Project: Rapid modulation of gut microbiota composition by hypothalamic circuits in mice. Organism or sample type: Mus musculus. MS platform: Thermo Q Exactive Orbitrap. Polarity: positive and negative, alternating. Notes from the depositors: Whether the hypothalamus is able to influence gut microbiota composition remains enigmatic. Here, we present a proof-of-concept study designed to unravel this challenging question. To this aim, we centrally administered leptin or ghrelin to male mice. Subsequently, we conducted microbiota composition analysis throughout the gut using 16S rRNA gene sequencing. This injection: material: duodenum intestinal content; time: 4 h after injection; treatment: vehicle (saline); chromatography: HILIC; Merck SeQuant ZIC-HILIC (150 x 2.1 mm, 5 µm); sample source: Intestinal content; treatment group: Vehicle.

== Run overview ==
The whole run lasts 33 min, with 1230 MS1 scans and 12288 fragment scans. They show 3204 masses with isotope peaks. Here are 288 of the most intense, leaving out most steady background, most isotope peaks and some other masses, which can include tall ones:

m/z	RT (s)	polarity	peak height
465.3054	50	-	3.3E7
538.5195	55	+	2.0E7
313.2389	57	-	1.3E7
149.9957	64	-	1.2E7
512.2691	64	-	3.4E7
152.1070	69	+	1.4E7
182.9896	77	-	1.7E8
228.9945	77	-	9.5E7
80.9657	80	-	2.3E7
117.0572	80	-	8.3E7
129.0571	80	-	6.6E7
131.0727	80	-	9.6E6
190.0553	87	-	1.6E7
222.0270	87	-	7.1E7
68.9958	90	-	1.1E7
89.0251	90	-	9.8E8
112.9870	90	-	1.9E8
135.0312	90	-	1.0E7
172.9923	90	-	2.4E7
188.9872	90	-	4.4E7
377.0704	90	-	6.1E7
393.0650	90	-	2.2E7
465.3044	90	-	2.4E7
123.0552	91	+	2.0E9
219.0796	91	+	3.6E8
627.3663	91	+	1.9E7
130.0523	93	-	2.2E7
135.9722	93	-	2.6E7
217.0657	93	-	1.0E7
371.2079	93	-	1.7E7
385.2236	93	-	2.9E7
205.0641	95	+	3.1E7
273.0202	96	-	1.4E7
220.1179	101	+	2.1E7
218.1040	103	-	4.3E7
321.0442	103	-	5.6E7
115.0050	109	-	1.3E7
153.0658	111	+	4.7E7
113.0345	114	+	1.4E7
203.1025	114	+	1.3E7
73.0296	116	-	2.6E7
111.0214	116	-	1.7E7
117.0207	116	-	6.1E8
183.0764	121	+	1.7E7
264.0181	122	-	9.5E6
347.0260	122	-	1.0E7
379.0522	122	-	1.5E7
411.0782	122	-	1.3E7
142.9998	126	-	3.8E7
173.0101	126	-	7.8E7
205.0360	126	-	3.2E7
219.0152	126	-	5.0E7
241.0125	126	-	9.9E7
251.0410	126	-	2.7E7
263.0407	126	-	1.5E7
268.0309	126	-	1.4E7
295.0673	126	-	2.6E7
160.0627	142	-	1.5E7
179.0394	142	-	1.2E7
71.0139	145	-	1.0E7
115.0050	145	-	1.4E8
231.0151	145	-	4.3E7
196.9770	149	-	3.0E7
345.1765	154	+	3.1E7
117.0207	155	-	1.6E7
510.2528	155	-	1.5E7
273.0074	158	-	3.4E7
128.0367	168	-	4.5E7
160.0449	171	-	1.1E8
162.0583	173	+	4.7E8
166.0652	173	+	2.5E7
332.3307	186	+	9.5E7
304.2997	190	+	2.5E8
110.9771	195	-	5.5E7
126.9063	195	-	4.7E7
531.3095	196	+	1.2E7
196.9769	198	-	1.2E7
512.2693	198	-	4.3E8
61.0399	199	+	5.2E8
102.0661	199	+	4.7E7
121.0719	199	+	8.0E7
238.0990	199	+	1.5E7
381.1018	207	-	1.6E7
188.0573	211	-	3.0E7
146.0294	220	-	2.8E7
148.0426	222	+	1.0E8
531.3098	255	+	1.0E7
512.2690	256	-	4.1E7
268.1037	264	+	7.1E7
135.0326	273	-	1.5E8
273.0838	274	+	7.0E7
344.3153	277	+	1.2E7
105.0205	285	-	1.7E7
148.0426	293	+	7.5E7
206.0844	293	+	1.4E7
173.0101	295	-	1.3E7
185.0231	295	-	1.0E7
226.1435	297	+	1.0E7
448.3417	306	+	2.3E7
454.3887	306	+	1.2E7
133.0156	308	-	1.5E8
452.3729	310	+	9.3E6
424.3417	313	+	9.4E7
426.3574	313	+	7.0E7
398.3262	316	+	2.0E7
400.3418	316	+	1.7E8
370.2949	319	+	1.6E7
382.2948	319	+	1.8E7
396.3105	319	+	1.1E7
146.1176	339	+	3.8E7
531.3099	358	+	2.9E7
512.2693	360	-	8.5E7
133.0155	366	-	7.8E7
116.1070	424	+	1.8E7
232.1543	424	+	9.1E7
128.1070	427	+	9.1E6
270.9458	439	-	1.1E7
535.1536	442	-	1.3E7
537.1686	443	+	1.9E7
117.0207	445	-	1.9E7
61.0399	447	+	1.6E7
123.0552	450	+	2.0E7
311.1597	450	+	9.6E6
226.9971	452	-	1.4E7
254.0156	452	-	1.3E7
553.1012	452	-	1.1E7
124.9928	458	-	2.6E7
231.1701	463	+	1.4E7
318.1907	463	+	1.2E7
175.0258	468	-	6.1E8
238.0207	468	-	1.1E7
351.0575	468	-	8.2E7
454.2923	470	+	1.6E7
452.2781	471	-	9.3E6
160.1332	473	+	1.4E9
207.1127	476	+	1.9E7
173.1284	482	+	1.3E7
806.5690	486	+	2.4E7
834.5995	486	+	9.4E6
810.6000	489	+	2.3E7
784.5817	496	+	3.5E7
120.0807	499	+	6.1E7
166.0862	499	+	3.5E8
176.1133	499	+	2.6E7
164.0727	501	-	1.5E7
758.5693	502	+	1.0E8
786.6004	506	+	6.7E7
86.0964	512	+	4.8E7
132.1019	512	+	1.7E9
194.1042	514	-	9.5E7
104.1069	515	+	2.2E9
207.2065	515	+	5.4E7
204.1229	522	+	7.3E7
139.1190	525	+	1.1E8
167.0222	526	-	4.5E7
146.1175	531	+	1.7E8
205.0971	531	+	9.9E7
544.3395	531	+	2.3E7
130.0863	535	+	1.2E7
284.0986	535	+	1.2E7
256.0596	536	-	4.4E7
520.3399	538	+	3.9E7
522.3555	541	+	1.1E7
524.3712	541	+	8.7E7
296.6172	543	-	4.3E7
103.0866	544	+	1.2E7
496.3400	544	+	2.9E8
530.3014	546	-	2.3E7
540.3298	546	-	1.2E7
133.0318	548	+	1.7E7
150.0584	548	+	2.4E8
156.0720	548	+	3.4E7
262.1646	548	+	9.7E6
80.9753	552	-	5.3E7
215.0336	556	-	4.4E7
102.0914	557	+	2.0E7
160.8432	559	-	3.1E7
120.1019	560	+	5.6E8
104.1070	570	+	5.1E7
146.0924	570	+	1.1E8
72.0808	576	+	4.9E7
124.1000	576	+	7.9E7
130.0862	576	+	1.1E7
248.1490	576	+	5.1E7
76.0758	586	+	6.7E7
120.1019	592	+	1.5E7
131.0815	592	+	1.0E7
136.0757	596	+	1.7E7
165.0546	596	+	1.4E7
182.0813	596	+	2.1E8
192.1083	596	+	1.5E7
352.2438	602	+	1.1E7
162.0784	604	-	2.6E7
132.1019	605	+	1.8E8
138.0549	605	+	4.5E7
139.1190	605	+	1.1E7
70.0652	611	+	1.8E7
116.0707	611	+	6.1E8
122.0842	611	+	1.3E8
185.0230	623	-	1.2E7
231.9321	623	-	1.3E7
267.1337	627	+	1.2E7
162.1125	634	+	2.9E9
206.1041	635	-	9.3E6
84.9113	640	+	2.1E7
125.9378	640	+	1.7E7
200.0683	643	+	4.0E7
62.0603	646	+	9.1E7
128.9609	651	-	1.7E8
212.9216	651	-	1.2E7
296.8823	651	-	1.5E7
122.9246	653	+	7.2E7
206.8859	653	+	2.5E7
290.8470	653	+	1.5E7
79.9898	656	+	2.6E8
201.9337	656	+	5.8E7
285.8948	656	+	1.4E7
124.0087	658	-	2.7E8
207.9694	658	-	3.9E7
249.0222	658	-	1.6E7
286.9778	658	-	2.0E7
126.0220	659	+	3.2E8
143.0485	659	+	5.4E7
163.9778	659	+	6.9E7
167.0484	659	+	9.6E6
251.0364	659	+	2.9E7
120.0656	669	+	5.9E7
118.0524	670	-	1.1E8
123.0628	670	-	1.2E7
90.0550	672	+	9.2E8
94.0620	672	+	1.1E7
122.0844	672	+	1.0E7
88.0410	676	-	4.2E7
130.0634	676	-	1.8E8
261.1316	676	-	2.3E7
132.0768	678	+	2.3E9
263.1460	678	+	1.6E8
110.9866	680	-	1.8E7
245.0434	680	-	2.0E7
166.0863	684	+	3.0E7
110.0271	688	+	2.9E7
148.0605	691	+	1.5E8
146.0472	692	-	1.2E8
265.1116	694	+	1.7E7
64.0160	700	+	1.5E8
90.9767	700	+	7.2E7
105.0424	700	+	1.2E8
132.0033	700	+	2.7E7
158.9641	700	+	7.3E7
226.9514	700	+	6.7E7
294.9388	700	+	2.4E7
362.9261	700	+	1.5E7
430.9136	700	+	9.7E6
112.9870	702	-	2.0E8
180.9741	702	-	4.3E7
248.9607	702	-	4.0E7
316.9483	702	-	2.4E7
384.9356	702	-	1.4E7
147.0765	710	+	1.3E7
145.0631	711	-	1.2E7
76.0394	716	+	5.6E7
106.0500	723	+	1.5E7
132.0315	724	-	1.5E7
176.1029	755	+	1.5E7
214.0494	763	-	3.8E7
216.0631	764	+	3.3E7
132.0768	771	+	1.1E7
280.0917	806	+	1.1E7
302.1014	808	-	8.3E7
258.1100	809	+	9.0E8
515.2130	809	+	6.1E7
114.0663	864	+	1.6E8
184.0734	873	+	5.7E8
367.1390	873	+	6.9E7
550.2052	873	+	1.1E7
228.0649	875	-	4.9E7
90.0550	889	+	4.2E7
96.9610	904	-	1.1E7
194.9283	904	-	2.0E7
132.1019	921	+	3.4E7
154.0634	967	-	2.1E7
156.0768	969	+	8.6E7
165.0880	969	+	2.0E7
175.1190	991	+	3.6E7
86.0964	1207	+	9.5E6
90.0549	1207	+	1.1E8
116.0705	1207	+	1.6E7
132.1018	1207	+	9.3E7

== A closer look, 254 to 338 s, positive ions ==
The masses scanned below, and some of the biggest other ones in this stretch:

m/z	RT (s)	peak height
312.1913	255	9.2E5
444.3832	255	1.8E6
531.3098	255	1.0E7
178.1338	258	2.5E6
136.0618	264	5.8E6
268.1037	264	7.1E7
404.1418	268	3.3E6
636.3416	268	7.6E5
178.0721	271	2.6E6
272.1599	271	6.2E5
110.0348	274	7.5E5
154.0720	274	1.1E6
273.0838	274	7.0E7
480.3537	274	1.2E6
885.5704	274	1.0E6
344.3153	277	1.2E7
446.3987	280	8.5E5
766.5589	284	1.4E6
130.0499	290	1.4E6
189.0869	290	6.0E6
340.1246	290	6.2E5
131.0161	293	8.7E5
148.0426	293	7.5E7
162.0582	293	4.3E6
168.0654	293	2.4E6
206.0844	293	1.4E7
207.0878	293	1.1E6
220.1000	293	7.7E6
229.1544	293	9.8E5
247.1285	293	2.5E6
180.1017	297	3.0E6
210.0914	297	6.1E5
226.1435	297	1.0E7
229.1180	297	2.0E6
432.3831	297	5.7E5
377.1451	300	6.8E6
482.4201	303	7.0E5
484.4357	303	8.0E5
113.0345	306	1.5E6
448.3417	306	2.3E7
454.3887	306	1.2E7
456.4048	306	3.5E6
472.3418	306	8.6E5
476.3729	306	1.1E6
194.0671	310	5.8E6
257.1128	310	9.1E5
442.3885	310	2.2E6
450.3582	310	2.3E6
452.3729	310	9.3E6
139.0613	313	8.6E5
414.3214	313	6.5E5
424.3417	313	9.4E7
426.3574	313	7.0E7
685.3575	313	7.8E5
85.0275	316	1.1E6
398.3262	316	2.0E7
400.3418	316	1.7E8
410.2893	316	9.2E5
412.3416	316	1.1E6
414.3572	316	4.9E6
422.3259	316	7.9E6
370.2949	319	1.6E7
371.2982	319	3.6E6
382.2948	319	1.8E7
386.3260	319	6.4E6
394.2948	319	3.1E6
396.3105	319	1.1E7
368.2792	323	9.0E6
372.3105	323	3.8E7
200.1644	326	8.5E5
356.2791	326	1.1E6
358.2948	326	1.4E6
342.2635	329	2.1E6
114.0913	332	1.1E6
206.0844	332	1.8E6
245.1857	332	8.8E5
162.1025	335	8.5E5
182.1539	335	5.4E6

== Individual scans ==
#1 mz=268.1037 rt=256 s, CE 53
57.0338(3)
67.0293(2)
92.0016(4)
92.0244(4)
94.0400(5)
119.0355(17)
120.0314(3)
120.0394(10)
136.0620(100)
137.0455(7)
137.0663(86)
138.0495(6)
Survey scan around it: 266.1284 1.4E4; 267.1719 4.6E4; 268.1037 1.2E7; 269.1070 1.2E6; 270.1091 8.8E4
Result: Tentatively Adenosine, Nc1ncnc2c1ncn2C1OC(CO)C(O)C1O (C10H13N5O4, [M+H]+). Likely class: Purine nucleosides.
Structure candidates for C10H13N5O4 [M+H]+, most likely first: 0.62 Adenosine, Nc1ncnc2c1ncn2C1OC(CO)C(O)C1O | 0.09 Nc1ncnc2c1ncn2C(CO)OC(C=O)CO | 0.29 other
Fragment ions: 94.0400 = C4H4N3+ (C6H10N2O4 lost) | 119.0355 = C5H3N4+ (C5H11NO4 lost) | 136.0620 = C5H6N5+ (C5H8O4 lost) | 137.0455 = C5H5N4O+ (C5H9NO3 lost)

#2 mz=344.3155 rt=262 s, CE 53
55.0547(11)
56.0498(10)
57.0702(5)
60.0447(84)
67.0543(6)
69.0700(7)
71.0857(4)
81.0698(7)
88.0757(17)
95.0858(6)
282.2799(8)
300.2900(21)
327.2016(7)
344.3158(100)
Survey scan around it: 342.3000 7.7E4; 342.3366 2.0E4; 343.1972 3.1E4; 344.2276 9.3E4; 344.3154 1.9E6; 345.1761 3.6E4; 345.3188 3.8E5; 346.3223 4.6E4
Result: Ion C20H42NO3+, likely [M+H]+ of C20H41NO3; structure open.
Structure candidates for C20H41NO3 [M+H]+, most likely first: 0.18 4-(hydroxymethyl)-2-methyl-6-tetradecyl-1,3-oxazinan-5-ol, CCCCCCCCCCCCCCC1OC(C)NC(CO)C1O | 0.82 other
Fragment ions: 55.0547 = C4H7+ | 56.0498 = C3H6N+ | 57.0702 = C4H9+ | 60.0447 = C2H6NO+ | 67.0543 = C5H7+ | 69.0700 = C5H9+ | 71.0857 = C5H11+ | 81.0698 = C6H9+ | 88.0757 = C4H10NO+ | 95.0858 = C7H11+ | 282.2799 = C18H36NO+ (C2H6O2 lost) | 300.2900 = C18H38NO2+ (C2H4O lost) | 344.3158 = C20H42NO3+ (precursor)

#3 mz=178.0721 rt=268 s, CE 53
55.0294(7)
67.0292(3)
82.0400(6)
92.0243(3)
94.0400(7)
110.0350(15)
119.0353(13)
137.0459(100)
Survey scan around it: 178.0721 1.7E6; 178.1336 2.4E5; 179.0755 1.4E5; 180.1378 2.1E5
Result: The ion is C7H8N5O+. Likely class: Imidazopyrimidines.
Fragment ions: 55.0294 = C2H3N2+ (C5H5N3O lost) | 82.0400 = C3H4N3+ (C4H4N2O lost) | 94.0400 = C4H4N3+ (C3H4N2O lost) | 110.0350 = C4H4N3O+ (C3H4N2 lost) | 119.0353 = C5H3N4+ (C2H5NO lost) | 137.0459 = C5H5N4O+ (C2H3N lost)

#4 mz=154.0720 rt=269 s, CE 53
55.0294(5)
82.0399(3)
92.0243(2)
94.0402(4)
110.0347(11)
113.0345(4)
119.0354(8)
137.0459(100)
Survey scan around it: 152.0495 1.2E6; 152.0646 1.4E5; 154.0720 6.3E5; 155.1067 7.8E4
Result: The ion is C5H8N5O+.
Fragment ions: 55.0294 = C2H3N2+ (C3H5N3O lost) | 94.0402 = C4H4N3+ (CH4N2O lost) | 110.0347 = C4H4N3O+ (CH4N2 lost) | 119.0354 = C5H3N4+ (H2O + NH3 lost) | 137.0459 = C5H5N4O+ (NH3 lost)

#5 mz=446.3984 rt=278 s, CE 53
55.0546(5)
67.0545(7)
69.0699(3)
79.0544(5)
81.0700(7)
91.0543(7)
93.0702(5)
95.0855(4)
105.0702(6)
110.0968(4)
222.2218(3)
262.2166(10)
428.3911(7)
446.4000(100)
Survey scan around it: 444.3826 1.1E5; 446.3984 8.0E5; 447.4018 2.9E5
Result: Level 4: C29H51NO2 | [M+H]+.
Fragment ions: 55.0546 = C4H7+ | 67.0545 = C5H7+ | 69.0699 = C5H9+ | 79.0544 = C6H7+ | 81.0700 = C6H9+ | 91.0543 = C7H7+ | 93.0702 = C7H9+ | 95.0855 = C7H11+ | 105.0702 = C8H9+ | 110.0968 = C7H12N+ | 222.2218 = C15H28N+ | 262.2166 = C17H28NO+ (C12H24O lost) | 446.4000 = C29H52NO2+ (precursor)

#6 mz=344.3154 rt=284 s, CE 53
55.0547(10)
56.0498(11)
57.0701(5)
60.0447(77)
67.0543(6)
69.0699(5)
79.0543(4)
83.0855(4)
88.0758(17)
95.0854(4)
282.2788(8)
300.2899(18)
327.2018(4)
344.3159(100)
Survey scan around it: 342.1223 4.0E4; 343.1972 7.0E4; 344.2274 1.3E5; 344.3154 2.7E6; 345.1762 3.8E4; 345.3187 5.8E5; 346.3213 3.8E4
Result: Ion C20H42NO3+, likely [M+H]+ of C20H41NO3; structure open.
Structure candidates for C20H41NO3 [M+H]+, most likely first: 0.18 4-(hydroxymethyl)-2-methyl-6-tetradecyl-1,3-oxazinan-5-ol, CCCCCCCCCCCCCCC1OC(C)NC(CO)C1O | 0.82 other
Fragment ions: 55.0547 = C4H7+ | 56.0498 = C3H6N+ | 57.0701 = C4H9+ | 60.0447 = C2H6NO+ | 67.0543 = C5H7+ | 69.0699 = C5H9+ | 79.0543 = C6H7+ | 83.0855 = C6H11+ | 88.0758 = C4H10NO+ | 95.0854 = C7H11+ | 282.2788 = C18H36NO+ (C2H6O2 lost) | 300.2899 = C18H38NO2+ (C2H4O lost) | 344.3159 = C20H42NO3+ (precursor)

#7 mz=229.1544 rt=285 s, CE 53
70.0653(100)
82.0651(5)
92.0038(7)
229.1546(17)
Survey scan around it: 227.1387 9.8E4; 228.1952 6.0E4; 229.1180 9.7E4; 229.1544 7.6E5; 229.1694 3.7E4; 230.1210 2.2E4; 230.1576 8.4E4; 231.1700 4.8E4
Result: Ion formula probably C11H21N2O3+. Likely class: Carboxylic acids and derivatives.
Fragment ions: 70.0653 = C4H8N+ (C7H13NO3 lost) | 82.0651 = C5H8N+ (C6H13NO3 lost) | 229.1546 = C11H21N2O3+ (precursor)

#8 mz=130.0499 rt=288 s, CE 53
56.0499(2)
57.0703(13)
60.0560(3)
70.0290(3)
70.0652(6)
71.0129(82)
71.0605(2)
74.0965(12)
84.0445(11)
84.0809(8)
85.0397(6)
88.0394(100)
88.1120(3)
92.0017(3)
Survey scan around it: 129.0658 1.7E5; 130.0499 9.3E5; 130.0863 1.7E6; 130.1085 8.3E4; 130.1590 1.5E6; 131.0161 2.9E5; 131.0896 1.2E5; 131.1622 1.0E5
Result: The ion is C5H8NO3+. Possibly formed in the source.
Fragment ions: 71.0129 = C3H3O2+ (C2H5NO lost) | 84.0445 = C4H6NO+ (CH2O2 lost) | 88.0394 = C3H6NO2+ (C2H2O lost)

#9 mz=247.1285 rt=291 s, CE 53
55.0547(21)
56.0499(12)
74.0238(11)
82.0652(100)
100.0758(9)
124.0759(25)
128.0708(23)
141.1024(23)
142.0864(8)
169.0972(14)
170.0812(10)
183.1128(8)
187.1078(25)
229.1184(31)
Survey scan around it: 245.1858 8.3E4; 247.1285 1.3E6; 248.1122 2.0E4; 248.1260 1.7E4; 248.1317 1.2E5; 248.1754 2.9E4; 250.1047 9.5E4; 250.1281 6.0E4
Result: Ion C10H19N2O5+, likely [M+H]+ of C10H18N2O5; structure open. Likely class: Carboxylic acids and derivatives.
Structure candidates for C10H18N2O5 [M+H]+, most likely first: 0.13 CC(=O)NCC(O)CCC(NC(C)=O)C(=O)O (in silico) | 0.87 other
Fragment ions: 55.0547 = C4H7+ (C6H12N2O5 lost) | 56.0499 = C3H6N+ (C7H13NO5 lost) | 74.0238 = C2H4NO2+ (C8H15NO3 lost) | 82.0652 = C5H8N+ (C5H11NO5 lost) | 100.0758 = C5H10NO+ (C5H9NO4 lost) | 124.0759 = C7H10NO+ (C3H9NO4 lost) | 128.0708 = C6H10NO2+ (C4H9NO3 lost) | 141.1024 = C7H13N2O+ (C3H6O4 lost) | 142.0864 = C7H12NO2+ (C3H7NO3 lost) | 169.0972 = C8H13N2O2+ (C2H6O3 lost) | 170.0812 = C8H12NO3+ (C2H7NO2 lost) | 183.1128 = C9H15N2O2+ (CH2O2 + H2O lost) | 187.1078 = C8H15N2O3+ (C2H4O2 lost) | 229.1184 = C10H17N2O4+ (H2O lost)

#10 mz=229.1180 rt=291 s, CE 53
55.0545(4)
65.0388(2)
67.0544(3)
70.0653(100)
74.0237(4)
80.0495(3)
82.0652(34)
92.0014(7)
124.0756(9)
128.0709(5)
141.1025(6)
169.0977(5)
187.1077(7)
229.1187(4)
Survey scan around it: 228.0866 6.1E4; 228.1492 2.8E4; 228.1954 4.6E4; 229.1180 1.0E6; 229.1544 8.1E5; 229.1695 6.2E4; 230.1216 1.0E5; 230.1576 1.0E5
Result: Appears at about the same time as scan 9, and the two masses fit one molecule, C10H18N2O5, as [M+H]+ there and [M+H-H2O]+ here. That would make the ion C10H17N2O4+.
Fragment ions: 55.0545 = C4H7+ (C6H10N2O4 lost) | 70.0653 = C4H8N+ (C6H9NO4 lost) | 74.0237 = C2H4NO2+ (C8H13NO2 lost) | 82.0652 = C5H8N+ (C5H9NO4 lost) | 124.0756 = C7H10NO+ (C3H7NO3 lost) | 128.0709 = C6H10NO2+ (C4H7NO2 lost) | 141.1025 = C7H13N2O+ (C3H4O3 lost) | 169.0977 = C8H13N2O2+ (C2H4O2 lost) | 187.1077 = C8H15N2O3+ (C2H2O lost) | 229.1187 = C10H17N2O4+ (precursor)

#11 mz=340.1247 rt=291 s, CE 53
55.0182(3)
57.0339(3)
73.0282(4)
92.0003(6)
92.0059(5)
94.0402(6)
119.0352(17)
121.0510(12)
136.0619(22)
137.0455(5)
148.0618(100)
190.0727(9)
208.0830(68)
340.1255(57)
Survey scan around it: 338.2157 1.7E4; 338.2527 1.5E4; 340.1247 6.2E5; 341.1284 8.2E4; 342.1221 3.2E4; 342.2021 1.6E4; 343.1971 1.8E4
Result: Ion C13H18N5O6+, likely [M+H]+ of C13H17N5O6; structure open. Likely class: Purine nucleosides.
Structure candidates for C13H17N5O6 [M+H]+, most likely first: 0.19 O=C(O)CCNc1ncnc2c1ncn2C1OC(CO)C(O)C1O (in silico) | 0.81 other
Fragment ions: 94.0402 = C4H4N3+ | 119.0352 = C5H3N4+ | 121.0510 = C5H5N4+ | 136.0619 = C5H6N5+ | 137.0455 = C5H5N4O+ | 148.0618 = C6H6N5+ (C7H12O6 lost) | 190.0727 = C8H8N5O+ (C5H10O5 lost) | 208.0830 = C8H10N5O2+ (C5H8O4 lost) | 340.1255 = C13H18N5O6+ (precursor)

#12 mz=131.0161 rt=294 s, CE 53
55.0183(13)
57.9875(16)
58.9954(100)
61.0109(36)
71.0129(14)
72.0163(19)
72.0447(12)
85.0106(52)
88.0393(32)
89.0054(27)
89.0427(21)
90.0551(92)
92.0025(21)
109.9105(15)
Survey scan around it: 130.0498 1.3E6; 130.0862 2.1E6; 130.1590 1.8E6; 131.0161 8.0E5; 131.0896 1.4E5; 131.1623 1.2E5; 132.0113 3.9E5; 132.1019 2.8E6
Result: Ion formula probably C5H7O2S+.
Fragment ions: 55.0183 = C3H3O+ (C2H4OS lost) | 58.9954 = C2H3S+ (C3H4O2 lost) | 61.0109 = C2H5S+ (C3H2O2 lost) | 71.0129 = C3H3O2+ (C2H4S lost) | 85.0106 = C4H5S+ (CH2O2 lost) | 89.0054 = C3H5OS+ (C2H2O lost)

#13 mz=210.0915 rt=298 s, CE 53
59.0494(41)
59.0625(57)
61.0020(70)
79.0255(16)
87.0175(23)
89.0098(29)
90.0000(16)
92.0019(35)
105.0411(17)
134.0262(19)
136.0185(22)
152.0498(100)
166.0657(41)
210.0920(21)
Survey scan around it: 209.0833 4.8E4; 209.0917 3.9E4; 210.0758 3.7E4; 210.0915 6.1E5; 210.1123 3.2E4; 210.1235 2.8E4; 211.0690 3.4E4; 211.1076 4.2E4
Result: Small ions: 166.0657 C12H8N+, 152.0498 C11H6N+, 59.0494 C3H7O+.

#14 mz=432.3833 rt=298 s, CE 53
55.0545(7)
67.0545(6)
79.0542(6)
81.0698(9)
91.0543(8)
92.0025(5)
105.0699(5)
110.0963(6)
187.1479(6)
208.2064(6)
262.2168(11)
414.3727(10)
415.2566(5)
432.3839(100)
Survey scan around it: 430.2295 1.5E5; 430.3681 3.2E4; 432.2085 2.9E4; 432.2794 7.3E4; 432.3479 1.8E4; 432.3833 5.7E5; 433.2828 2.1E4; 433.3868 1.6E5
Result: Ion formula probably C28H50NO2+.
Fragment ions: 55.0545 = C4H7+ | 67.0545 = C5H7+ | 79.0542 = C6H7+ | 81.0698 = C6H9+ | 91.0543 = C7H7+ | 105.0699 = C8H9+ | 110.0963 = C7H12N+ | 187.1479 = C14H19+ | 208.2064 = C14H26N+ | 262.2168 = C17H28NO+ (C11H22O lost) | 414.3727 = C28H48NO+ (H2O lost) | 432.3839 = C28H50NO2+ (precursor)

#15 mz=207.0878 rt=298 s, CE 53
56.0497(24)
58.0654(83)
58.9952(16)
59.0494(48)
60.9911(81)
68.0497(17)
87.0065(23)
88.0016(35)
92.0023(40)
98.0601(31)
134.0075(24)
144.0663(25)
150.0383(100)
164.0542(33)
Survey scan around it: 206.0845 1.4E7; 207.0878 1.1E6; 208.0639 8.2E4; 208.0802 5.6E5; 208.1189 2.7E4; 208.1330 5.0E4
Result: Ion C8H16NO3S+, likely [M+H]+ of C8H15NO3S; structure open. Likely class: Carboxylic acids and derivatives. What was isolated is the M+1 isotope of that ion.

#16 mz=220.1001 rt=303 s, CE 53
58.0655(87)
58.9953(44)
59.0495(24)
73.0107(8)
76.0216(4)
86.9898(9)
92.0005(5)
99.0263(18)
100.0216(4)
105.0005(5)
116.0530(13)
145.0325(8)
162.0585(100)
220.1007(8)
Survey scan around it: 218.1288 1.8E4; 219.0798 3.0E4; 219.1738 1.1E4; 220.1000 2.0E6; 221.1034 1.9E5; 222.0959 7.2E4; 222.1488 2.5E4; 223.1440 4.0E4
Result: Ion C9H18NO3S+, likely [M+H]+ of C9H17NO3S; structure open. Likely class: Carboxylic acids and derivatives.
Fragment ions: 58.0655 = C3H8N+ (C6H10O3S lost) | 58.9953 = C2H3S+ (C7H15NO3 lost) | 59.0495 = C3H7O+ (C6H11NO2S lost) | 73.0107 = C3H5S+ (C6H13NO3 lost) | 76.0216 = C2H6NS+ (C7H12O3 lost) | 86.9898 = C3H3OS+ (C6H15NO2 lost) | 99.0263 = C5H7S+ (C4H11NO3 lost) | 100.0216 = C4H6NS+ (C5H12O3 lost) | 105.0005 = C3H5O2S+ (C6H13NO lost) | 116.0530 = C5H10NS+ (C4H8O3 lost) | 145.0325 = C6H9O2S+ (C3H9NO lost) | 162.0585 = C6H12NO2S+ (C3H6O lost) | 220.1007 = C9H18NO3S+ (precursor)

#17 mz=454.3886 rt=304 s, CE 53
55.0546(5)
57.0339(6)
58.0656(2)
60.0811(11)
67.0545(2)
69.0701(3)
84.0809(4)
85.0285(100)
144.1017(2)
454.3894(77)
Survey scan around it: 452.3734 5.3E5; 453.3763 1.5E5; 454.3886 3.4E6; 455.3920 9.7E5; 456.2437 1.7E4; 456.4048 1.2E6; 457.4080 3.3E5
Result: The ion is C27H52NO4+. Likely class: Fatty Acyls.
Fragment ions: 55.0546 = C4H7+ | 57.0339 = C3H5O+ | 60.0811 = C3H10N+ | 84.0809 = C5H10N+ | 85.0285 = C4H5O2+ | 454.3894 = C27H52NO4+ (precursor)

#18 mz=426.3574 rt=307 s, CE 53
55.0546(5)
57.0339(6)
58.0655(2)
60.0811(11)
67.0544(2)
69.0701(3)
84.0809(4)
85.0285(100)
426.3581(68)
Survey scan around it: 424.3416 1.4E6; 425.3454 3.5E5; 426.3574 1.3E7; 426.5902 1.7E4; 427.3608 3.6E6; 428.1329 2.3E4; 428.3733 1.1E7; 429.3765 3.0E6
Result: The ion is C25H48NO4+. Likely class: Fatty Acyls.
Fragment ions: 55.0546 = C4H7+ | 57.0339 = C3H5O+ | 60.0811 = C3H10N+ | 84.0809 = C5H10N+ | 85.0285 = C4H5O2+ | 426.3581 = C25H48NO4+ (precursor)

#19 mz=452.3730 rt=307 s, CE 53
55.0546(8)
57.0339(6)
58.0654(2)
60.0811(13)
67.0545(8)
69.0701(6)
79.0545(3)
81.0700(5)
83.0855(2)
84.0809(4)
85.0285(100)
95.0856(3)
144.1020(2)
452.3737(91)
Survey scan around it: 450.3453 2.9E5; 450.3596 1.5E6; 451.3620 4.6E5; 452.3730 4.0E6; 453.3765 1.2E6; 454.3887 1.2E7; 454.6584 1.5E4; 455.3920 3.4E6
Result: The ion is C27H50NO4+. Likely class: Fatty Acyls.
Fragment ions: 55.0546 = C4H7+ | 57.0339 = C3H5O+ | 60.0811 = C3H10N+ | 67.0545 = C5H7+ | 69.0701 = C5H9+ | 81.0700 = C6H9+ | 84.0809 = C5H10N+ | 85.0285 = C4H5O2+ | 452.3737 = C27H50NO4+ (precursor)

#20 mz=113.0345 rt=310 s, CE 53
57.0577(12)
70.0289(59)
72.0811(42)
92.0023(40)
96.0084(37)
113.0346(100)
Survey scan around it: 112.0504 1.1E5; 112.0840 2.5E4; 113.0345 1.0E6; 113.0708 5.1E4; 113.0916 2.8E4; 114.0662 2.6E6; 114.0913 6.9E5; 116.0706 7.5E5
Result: Ion C4H5N2O2+, likely [M+H]+ of C4H4N2O2; structure open.
Structure candidates for C4H4N2O2 [M+H]+, most likely first: 0.07 Uracil, O=c1cc[nH]c(=O)[nH]1 | 0.06 4-iminooxazin-3-one, N=c1cco[nH]c1=O | 0.87 other
Fragment ions: 70.0289 = C3H4NO+ (HNCO lost) | 96.0084 = C4H2NO2+ (NH3 lost) | 113.0346 = C4H5N2O2+ (precursor)

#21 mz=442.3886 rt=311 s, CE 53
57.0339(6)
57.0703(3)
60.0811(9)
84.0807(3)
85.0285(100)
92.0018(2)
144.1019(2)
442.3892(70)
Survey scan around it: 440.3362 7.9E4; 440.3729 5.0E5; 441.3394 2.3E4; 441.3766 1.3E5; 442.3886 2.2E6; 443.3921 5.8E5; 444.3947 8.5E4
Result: The ion is C26H52NO4+. Likely class: Fatty Acyls.
Fragment ions: 57.0339 = C3H5O+ | 60.0811 = C3H10N+ | 85.0285 = C4H5O2+ | 442.3892 = C26H52NO4+ (precursor)

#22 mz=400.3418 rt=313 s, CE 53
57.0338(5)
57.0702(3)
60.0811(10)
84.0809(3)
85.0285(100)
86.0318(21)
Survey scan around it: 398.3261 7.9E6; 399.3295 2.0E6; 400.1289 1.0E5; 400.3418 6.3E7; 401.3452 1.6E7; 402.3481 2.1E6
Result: The ion is C23H46NO4+. Likely class: Fatty Acyls.
Fragment ions: 57.0338 = C3H5O+ | 60.0811 = C3H10N+ | 85.0285 = C4H5O2+

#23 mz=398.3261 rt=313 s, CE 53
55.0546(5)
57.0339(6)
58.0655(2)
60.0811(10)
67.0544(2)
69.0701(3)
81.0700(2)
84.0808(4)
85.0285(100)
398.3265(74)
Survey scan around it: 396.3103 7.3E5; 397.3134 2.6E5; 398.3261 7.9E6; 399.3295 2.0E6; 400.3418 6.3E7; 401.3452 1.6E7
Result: [M+H]+ of CAR 16:1, C23H43NO4 (rule-based lipid annotation).
Fragment ions: 55.0546 = C4H7+ | 57.0339 = C3H5O+ | 60.0811 = C3H10N+ | 85.0285 = C4H5O2+ | 398.3265 = C23H44NO4+ (precursor)

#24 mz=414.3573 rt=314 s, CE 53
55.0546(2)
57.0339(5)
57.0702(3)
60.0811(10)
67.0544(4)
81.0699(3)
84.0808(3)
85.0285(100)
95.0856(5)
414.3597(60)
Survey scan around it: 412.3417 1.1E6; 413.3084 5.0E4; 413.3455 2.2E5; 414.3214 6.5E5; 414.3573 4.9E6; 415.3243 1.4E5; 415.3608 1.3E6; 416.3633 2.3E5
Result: [M+H]+ of CAR 17:0, C24H47NO4 (rule-based lipid annotation).
Fragment ions: 57.0339 = C3H5O+ | 60.0811 = C3H10N+ | 67.0544 = C5H7+ | 85.0285 = C4H5O2+ | 95.0856 = C7H11+ | 414.3597 = C24H48NO4+ (precursor)

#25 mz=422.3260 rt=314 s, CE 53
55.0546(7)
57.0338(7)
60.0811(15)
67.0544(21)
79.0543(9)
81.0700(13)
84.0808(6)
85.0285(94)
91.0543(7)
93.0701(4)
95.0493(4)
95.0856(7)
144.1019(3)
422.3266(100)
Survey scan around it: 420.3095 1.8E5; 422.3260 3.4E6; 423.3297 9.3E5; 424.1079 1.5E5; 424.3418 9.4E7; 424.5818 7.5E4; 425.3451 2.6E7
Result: The ion is C25H44NO4+. Likely class: Fatty Acyls.
Fragment ions: 55.0546 = C4H7+ | 57.0338 = C3H5O+ | 60.0811 = C3H10N+ | 67.0544 = C5H7+ | 79.0543 = C6H7+ | 81.0700 = C6H9+ | 84.0808 = C5H10N+ | 85.0285 = C4H5O2+ | 91.0543 = C7H7+ | 95.0493 = C6H7O+ | 95.0856 = C7H11+ | 422.3266 = C25H44NO4+ (precursor)

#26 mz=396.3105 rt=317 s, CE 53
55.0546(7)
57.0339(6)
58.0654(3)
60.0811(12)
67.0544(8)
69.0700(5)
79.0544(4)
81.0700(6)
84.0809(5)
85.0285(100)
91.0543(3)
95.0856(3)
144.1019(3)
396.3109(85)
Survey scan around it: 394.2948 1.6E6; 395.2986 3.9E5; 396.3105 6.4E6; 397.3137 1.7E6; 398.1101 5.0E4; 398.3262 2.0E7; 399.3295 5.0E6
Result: The ion is C23H42NO4+. Likely class: Fatty Acyls.
Fragment ions: 55.0546 = C4H7+ | 57.0339 = C3H5O+ | 60.0811 = C3H10N+ | 67.0544 = C5H7+ | 69.0700 = C5H9+ | 81.0700 = C6H9+ | 84.0809 = C5H10N+ | 85.0285 = C4H5O2+ | 396.3109 = C23H42NO4+ (precursor)

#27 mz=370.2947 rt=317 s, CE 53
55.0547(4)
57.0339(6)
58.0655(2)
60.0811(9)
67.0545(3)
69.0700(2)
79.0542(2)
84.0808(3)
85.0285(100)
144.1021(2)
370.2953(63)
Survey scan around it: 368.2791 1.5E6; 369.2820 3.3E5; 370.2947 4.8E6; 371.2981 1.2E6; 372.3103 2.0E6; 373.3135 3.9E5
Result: Level 3: CAR 14:1 | C21H39NO4 | [M+H]+.
Fragment ions: 57.0339 = C3H5O+ | 60.0811 = C3H10N+ | 85.0285 = C4H5O2+ | 370.2953 = C21H40NO4+ (precursor)

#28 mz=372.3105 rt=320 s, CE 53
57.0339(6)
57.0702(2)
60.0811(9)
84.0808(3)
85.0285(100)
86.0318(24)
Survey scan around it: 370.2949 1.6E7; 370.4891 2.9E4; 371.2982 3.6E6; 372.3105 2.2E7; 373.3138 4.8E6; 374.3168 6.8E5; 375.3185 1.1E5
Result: C21H41NO4, seen as [M+H]+: CAR 14:0. Belongs to acylcarnitine.
Fragment ions: 57.0339 = C3H5O+ | 57.0702 = C4H9+ | 60.0811 = C3H10N+ | 85.0285 = C4H5O2+

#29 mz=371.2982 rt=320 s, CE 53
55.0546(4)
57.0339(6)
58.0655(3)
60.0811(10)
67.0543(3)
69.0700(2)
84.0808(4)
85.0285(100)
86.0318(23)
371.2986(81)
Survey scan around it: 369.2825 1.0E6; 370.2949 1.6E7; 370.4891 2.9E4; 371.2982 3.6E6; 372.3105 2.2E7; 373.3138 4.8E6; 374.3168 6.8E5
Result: Likely the lipid CAR 14:1 (C21H40NO4, [M]+). What was isolated is the M+1 isotope of that ion.

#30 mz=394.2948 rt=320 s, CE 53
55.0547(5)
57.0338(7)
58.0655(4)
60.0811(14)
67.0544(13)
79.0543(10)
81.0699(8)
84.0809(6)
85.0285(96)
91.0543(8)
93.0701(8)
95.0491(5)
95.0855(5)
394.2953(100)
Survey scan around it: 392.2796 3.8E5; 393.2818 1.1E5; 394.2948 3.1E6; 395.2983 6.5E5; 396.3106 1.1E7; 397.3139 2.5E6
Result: The ion is C23H40NO4+. Likely class: Fatty Acyls.
Fragment ions: 55.0547 = C4H7+ | 57.0338 = C3H5O+ | 58.0655 = C3H8N+ | 60.0811 = C3H10N+ | 67.0544 = C5H7+ | 79.0543 = C6H7+ | 81.0699 = C6H9+ | 84.0809 = C5H10N+ | 85.0285 = C4H5O2+ | 91.0543 = C7H7+ | 93.0701 = C7H9+ | 95.0491 = C6H7O+ | 95.0855 = C7H11+ | 394.2953 = C23H40NO4+ (precursor)

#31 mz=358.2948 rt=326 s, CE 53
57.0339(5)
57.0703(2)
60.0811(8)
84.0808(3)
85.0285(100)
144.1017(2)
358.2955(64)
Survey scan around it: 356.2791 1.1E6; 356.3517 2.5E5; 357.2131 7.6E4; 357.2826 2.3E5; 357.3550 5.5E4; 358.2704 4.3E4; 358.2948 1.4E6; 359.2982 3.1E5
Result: The ion is C20H40NO4+. Likely class: Fatty Acyls.
Fragment ions: 57.0339 = C3H5O+ | 60.0811 = C3H10N+ | 85.0285 = C4H5O2+ | 358.2955 = C20H40NO4+ (precursor)

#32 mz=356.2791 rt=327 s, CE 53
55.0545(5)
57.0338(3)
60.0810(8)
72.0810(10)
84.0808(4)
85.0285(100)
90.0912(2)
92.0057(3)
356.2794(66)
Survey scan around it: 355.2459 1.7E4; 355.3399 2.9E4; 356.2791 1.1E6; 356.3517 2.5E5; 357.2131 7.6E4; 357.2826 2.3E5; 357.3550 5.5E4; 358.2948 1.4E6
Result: The ion is C20H38NO4+. Likely class: Fatty Acyls.
Fragment ions: 55.0545 = C4H7+ | 60.0810 = C3H10N+ | 72.0810 = C4H10N+ | 85.0285 = C4H5O2+ | 356.2794 = C20H38NO4+ (precursor)

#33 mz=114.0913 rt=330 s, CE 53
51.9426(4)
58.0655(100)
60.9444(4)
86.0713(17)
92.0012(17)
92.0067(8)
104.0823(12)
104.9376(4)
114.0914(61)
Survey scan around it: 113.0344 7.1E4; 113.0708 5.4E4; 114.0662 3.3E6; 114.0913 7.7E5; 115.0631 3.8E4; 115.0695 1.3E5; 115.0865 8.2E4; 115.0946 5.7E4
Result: Ion C6H12NO+, likely [M+H]+ of C6H11NO; structure open. The spectrum may be mixed.
Fragment ions: 58.0655 = C3H8N+ (C3H4O lost) | 114.0914 = C6H12NO+ (precursor)

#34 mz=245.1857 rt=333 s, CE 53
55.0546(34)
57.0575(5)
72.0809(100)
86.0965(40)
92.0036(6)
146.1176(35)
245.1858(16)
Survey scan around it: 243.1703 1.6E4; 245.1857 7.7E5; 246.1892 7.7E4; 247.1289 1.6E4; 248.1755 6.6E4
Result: Ion C12H25N2O3+, likely [M+H]+ of C12H24N2O3; structure open. Likely class: Carboxylic acids and derivatives.
Fragment ions: 55.0546 = C4H7+ (C8H18N2O3 lost) | 72.0809 = C4H10N+ (C8H15NO3 lost) | 86.0965 = C5H12N+ (C7H13NO3 lost) | 146.1176 = C7H16NO2+ (C5H9NO lost) | 245.1858 = C12H25N2O3+ (precursor)

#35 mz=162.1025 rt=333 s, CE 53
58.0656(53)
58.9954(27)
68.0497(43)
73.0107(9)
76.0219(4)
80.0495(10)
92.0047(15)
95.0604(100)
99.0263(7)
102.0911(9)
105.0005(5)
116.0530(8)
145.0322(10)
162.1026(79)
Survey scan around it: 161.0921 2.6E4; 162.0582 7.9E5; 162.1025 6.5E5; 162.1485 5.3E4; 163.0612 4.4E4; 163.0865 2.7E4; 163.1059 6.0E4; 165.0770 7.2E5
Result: Ion formula probably C9H12N3+. The call may need more than this one scan. The spectrum may be mixed.
Structure candidates for C9H11N3 [M+H]+, most likely first: 0.33 5-(2-pyrrol-1-ylethyl)-1H-imidazole, c1ccn(CCc2cnc[nH]2)c1 | 0.67 other
Fragment ions: 58.0656 = C3H8N+ (C6H4N2 lost) | 68.0497 = C4H6N+ (C5H6N2 lost) | 80.0495 = C5H6N+ (C4H6N2 lost) | 95.0604 = C5H7N2+ (C4H5N lost) | 162.1026 = C9H12N3+ (precursor)

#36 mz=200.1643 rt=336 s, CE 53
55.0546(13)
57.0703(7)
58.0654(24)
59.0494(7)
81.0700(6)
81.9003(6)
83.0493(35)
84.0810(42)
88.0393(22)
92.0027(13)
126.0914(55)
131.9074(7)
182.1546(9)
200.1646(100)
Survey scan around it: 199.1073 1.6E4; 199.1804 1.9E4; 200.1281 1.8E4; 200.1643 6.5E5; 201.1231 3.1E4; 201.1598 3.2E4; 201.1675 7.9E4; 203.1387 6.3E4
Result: The ion is C11H22NO2+.
Fragment ions: 55.0546 = C4H7+ (C7H15NO2 lost) | 57.0703 = C4H9+ (C7H13NO2 lost) | 58.0654 = C3H8N+ (C8H14O2 lost) | 59.0494 = C3H7O+ (C8H15NO lost) | 81.0700 = C6H9+ (C5H13NO2 lost) | 83.0493 = C5H7O+ (C6H15NO lost) | 84.0810 = C5H10N+ (C6H12O2 lost) | 88.0393 = C3H6NO2+ (C8H16 lost) | 126.0914 = C7H12NO+ (C4H10O lost) | 182.1546 = C11H20NO+ (H2O lost) | 200.1646 = C11H22NO2+ (precursor)

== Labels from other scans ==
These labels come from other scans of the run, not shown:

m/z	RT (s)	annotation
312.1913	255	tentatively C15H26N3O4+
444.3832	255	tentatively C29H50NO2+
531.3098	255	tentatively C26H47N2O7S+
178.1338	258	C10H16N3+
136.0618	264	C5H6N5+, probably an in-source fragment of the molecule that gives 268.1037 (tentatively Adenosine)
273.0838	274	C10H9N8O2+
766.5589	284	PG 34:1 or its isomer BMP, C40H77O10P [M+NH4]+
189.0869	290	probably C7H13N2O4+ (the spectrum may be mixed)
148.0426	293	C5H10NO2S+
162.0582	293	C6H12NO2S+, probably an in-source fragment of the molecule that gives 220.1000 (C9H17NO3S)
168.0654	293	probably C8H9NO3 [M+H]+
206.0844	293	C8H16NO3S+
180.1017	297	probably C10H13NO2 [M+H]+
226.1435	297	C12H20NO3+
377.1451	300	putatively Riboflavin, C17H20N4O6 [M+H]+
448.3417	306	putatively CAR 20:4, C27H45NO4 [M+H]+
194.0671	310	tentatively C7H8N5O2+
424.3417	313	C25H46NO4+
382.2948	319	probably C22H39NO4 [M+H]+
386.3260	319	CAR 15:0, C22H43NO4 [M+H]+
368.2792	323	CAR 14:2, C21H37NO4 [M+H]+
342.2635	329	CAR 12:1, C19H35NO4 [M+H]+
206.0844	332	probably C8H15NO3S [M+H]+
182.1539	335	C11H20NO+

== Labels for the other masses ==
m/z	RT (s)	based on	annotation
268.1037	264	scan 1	tentatively Adenosine, C10H13N5O4 [M+H]+
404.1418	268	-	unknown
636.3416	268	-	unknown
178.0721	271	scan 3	C7H8N5O+
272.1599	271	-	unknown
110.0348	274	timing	probably an in-source fragment of the molecule that gives 178.0721 (C7H8N5O+)
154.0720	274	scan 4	C5H8N5O+
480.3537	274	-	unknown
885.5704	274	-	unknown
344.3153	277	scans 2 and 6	probably C20H41NO3 [M+H]+
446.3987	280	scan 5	probably C29H51NO2 [M+H]+
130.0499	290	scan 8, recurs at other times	C5H8NO3+ (perhaps background, or a peak's tail)
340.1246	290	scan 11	probably C13H17N5O6 [M+H]+
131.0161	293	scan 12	tentatively C5H7O2S+
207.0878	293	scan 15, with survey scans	probably an isotope peak of 206.0844
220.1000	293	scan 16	probably C9H17NO3S [M+H]+
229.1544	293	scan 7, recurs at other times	tentatively C11H21N2O3+ (perhaps background, or a peak's tail)
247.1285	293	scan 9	probably C10H18N2O5 [M+H]+
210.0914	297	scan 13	unknown
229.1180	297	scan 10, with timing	probably [M+H-H2O]+ of the molecule that gives 247.1285 (C10H18N2O5)
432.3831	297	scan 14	tentatively C28H50NO2+
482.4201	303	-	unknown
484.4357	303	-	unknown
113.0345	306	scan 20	probably C4H4N2O2 [M+H]+
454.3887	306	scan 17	C27H52NO4+
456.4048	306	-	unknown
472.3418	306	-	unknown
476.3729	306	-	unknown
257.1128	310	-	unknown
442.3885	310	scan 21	C26H52NO4+
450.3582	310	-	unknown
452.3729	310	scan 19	C27H50NO4+
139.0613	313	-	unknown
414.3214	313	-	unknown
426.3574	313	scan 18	C25H48NO4+
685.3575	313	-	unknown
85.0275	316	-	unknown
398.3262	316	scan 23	CAR 16:1, C23H43NO4 [M+H]+
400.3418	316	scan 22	C23H46NO4+
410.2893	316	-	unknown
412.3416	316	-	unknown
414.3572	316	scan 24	CAR 17:0, C24H47NO4 [M+H]+
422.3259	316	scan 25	C25H44NO4+
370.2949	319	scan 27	CAR 14:1, C21H39NO4 [M+H]+
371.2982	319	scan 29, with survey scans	probably an isotope peak of 370.2949
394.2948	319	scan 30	C23H40NO4+
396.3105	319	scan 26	C23H42NO4+
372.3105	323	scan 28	putatively CAR 14:0, C21H41NO4 [M+H]+
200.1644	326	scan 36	C11H22NO2+
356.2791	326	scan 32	C20H38NO4+
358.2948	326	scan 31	C20H40NO4+
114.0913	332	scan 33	probably C6H11NO [M+H]+ (the spectrum may be mixed)
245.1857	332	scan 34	probably C12H24N2O3 [M+H]+
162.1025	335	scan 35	tentatively C9H12N3+ (the spectrum may be mixed)

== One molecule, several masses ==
- At 264 s, 2 masses probably come from one molecule, tentatively Adenosine (C10H13N5O4): 268.1037 [M+H]+ and 136.0618 fragment.
- At 293 s, 2 masses probably come from one molecule, C9H17NO3S: 220.1000 [M+H]+ and 162.0582 fragment.
- At 293 s, 2 masses probably come from one molecule, C10H18N2O5: 247.1285 [M+H]+ and 229.1180 [M+H-H2O]+.